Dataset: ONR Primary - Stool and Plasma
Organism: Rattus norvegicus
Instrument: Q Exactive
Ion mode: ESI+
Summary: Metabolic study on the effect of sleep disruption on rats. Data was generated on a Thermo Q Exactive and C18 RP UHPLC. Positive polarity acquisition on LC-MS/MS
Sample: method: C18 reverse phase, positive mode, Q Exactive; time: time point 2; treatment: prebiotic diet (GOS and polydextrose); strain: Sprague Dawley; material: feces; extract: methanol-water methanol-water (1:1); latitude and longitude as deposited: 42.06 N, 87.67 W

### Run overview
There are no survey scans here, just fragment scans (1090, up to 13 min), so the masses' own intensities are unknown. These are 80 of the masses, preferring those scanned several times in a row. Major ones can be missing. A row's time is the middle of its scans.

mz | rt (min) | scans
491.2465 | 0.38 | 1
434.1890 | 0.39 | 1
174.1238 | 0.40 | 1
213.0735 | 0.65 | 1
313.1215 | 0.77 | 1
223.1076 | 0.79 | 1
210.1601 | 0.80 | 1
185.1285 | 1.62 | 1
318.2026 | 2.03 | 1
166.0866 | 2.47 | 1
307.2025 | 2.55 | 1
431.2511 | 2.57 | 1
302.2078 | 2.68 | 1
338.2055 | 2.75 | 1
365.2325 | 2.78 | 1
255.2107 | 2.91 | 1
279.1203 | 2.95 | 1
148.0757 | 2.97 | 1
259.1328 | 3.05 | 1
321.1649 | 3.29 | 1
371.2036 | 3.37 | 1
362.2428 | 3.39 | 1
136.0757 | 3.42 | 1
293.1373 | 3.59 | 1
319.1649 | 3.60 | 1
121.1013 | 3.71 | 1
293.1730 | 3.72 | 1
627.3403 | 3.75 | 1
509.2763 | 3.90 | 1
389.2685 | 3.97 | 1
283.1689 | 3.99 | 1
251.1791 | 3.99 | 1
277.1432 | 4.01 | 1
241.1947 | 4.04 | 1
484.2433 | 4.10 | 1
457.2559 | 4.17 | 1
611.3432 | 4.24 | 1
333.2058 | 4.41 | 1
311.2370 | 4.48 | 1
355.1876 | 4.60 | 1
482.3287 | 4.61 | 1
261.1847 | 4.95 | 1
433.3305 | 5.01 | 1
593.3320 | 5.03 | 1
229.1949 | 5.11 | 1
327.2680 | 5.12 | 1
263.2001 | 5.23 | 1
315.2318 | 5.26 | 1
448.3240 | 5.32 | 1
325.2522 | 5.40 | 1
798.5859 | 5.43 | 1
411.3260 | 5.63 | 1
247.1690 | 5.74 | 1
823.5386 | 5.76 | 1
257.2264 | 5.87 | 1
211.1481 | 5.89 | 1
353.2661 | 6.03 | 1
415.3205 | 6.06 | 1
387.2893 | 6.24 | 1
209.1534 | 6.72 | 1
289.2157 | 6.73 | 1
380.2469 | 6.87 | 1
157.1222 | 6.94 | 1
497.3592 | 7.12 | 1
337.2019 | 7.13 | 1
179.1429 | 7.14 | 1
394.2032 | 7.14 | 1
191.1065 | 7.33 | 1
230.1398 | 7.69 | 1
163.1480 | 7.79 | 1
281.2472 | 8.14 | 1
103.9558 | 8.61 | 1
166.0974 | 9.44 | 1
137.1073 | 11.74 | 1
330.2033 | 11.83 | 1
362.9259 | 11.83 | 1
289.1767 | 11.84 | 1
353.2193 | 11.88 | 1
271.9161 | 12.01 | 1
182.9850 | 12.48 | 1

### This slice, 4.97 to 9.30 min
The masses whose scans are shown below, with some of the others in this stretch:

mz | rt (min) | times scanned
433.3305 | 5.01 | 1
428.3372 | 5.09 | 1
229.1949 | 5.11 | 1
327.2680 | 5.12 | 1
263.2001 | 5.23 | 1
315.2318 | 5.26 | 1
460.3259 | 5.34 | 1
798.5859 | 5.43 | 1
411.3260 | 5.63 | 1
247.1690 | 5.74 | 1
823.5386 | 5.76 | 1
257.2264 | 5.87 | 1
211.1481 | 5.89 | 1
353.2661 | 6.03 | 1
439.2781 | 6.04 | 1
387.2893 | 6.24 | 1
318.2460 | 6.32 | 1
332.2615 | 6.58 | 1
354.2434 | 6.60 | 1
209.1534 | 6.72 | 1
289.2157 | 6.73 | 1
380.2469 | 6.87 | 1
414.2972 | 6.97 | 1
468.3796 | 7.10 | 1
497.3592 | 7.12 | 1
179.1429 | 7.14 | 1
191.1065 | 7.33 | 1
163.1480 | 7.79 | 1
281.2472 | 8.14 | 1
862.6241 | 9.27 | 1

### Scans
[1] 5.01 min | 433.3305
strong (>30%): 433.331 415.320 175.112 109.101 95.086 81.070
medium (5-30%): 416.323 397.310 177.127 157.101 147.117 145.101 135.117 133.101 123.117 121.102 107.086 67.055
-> Composition C27H45O4+; not identified further.
Peak assignments:
67.055 C5H7+
81.070 C6H9+
95.086 C7H11+
107.086 C8H11+
109.101 C8H13+
121.102 C9H13+
123.117 C9H15+
133.101 C10H13+
135.117 C10H15+
145.101 C11H13+
147.117 C11H15+
157.101 C12H13+
175.112 C12H15O+
177.127 C12H17O+
397.310 C27H41O2+ loss of 2 H2O
415.320 C27H43O3+ loss of H2O
433.331 C27H45O4+ (precursor)

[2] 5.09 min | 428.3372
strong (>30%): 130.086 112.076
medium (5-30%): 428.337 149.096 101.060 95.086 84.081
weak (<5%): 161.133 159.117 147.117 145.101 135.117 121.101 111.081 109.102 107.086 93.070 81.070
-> Formula only (level 4): ion C24H46NO5+; adduct uncertain.
Peak assignments:
81.070 C6H9+
84.081 C5H10N+
95.086 C7H11+
101.060 C5H9O2+
107.086 C8H11+
112.076 C6H10NO+
130.086 C6H12NO2+
135.117 C10H15+
149.096 C10H13O+
161.133 C12H17+
428.337 C24H46NO5+ (precursor)

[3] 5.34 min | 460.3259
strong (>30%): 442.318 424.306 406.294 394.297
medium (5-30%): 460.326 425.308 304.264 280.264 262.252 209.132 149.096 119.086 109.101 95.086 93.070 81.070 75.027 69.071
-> Composition C24H46NO7+; not identified further.
Peak assignments:
69.071 C5H9+
81.070 C6H9+
93.070 C7H9+
95.086 C7H11+
109.101 C8H13+
119.086 C9H11+
149.096 C10H13O+
280.264 C18H34NO+
394.297 C23H40NO4+
424.306 C24H42NO5+ loss of 2 H2O
442.318 C24H44NO6+ loss of H2O
460.326 C24H46NO7+ (precursor)

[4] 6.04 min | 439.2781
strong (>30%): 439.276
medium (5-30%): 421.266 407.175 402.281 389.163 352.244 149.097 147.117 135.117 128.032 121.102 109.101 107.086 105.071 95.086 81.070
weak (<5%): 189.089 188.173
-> Likely formula C21H40N2O6 ([M+Na]+, ion C21H40N2NaO6+).
Chance of each structure for C21H40N2O6 [M+Na]+:
0.09 CCCCCCCCCCCCCC(O)CC(=O)NCC(=O)NC(CO)C(=O)O (in silico)
0.07 CC(C)CCCCCCCCCCC(O)CC(=O)NCC(=O)NC(CO)C(=O)O (in silico)
0.84 not listed
Peak assignments:
81.070 C6H9+
95.086 C7H11+
105.071 C8H9+
107.086 C8H11+
109.101 C8H13+
121.102 C9H13+
128.032 C3H7NNaO3+
135.117 C10H15+
147.117 C11H15+
149.097 C10H13O+
189.089 C10H14NaO2+
439.276 C21H40N2NaO6+ (precursor)

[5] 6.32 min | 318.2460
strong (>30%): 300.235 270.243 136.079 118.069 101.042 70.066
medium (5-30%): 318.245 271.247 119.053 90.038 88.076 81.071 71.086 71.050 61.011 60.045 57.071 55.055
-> Likely formula C17H35NO2S ([M+H]+, ion C17H36NO2S+).
Chance of each structure for C17H35NO2S [M+H]+:
0.23 N-(1-hydroxy-4-methylsulfanylbutan-2-yl)dodecanamide, CCCCCCCCCCCC(=O)NC(CO)CCSC
0.77 not listed
Peak assignments:
55.055 C4H7+
57.071 C4H9+
60.045 C2H6NO+
61.011 C2H5S+
70.066 C4H8N+
71.050 C4H7O+
71.086 C5H11+
81.071 C6H9+
88.076 C4H10NO+
90.038 C3H8NS+
101.042 C5H9S+
118.069 C5H12NS+
119.053 C5H11OS+
136.079 C5H14NOS+
270.243 C16H32NO2+ loss of CH4S
300.235 C17H34NOS+ loss of H2O
318.245 C17H36NO2S+ (precursor)

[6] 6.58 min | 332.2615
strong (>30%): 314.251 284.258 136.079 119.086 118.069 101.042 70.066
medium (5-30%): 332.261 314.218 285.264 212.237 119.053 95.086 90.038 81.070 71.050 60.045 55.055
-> Likely formula C18H37NO2S ([M+H]+, ion C18H38NO2S+).
Peak assignments:
55.055 C4H7+
60.045 C2H6NO+
70.066 C4H8N+
71.050 C4H7O+
81.070 C6H9+
90.038 C3H8NS+
95.086 C7H11+
101.042 C5H9S+
118.069 C5H12NS+
119.053 C5H11OS+
119.086 C9H11+
136.079 C5H14NOS+
212.237 C14H30N+
284.258 C17H34NO2+ loss of CH4S
314.251 C18H36NOS+ loss of H2O
332.261 C18H38NO2S+ (precursor)

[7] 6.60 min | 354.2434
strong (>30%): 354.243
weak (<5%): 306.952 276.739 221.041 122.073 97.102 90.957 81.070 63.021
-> Appears at about the same time as scan 6, and the two masses fit one molecule, C18H37NO2S, as [M+H]+ there and [M+Na]+ here. So this ion is probably C18H37NNaO2S+.
Peak assignments:
81.070 C6H9+
97.102 C7H13+
122.073 C8H10O+•
354.243 C18H37NNaO2S+ (precursor)

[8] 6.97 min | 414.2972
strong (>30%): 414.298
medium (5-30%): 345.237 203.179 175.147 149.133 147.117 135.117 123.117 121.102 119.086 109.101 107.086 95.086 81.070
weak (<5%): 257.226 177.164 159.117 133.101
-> Likely formula C24H41NO3 ([M+Na]+, ion C24H41NNaO3+). Likely class: Benzene and substituted derivatives. Another ion of the same compound would help confirm this.
Peak assignments:
81.070 C6H9+
95.086 C7H11+
107.086 C8H11+
109.101 C8H13+
119.086 C9H11+
121.102 C9H13+
123.117 C9H15+
133.101 C10H13+
135.117 C10H15+
147.117 C11H15+
149.133 C11H17+
159.117 C12H15+
177.164 C13H21+
203.179 C15H23+
257.226 C19H29+
414.298 C24H41NNaO3+ (precursor)

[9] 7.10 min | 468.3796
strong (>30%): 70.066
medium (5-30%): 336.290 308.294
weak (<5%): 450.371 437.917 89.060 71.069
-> Composition C26H50N3O4+; not identified further.
Peak assignments:
70.066 C4H8N+
308.294 C20H38NO+
336.290 C21H38NO2+

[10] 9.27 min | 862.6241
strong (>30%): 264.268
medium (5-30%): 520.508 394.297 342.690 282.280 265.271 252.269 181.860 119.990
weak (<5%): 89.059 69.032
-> A weak lead: Hex2Cer 34:1;O2, C46H87NO13, [M+H]+.
Peak assignments:
252.269 C17H34N+
264.268 C18H34N+
282.280 C18H36NO+
394.297 C23H40NO4+

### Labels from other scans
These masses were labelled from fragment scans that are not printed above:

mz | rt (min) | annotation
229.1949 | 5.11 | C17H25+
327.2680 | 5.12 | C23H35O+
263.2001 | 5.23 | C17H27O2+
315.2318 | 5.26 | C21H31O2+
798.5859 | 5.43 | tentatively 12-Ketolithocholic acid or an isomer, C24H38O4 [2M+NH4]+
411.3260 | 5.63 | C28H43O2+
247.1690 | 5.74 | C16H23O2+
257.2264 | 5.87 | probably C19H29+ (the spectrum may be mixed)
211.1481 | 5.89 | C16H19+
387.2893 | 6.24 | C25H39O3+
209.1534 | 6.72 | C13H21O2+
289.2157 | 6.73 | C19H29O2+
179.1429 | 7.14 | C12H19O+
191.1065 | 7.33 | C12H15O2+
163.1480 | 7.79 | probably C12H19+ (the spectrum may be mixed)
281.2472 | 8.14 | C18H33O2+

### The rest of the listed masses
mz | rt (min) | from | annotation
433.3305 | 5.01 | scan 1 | C27H45O4+
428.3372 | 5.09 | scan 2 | C24H46NO5+
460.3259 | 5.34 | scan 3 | C24H46NO7+
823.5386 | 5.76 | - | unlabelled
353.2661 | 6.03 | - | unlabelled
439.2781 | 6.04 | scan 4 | probably C21H40N2O6 [M+Na]+
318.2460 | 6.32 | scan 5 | probably C17H35NO2S [M+H]+
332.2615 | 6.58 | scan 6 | probably C18H37NO2S [M+H]+
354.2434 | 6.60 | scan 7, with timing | probably [M+Na]+ of the molecule that gives 332.2615 (C18H37NO2S)
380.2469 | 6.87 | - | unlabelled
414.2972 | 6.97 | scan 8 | probably C24H41NO3 [M+Na]+
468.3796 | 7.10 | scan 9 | C26H50N3O4+
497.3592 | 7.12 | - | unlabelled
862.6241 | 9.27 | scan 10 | tentatively Hex2Cer 34:1;O2, C46H87NO13 [M+H]+

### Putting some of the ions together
- At 6.58 min, 2 masses probably come from one molecule, C18H37NO2S: 332.2615 [M+H]+ and 354.2434 [M+Na]+.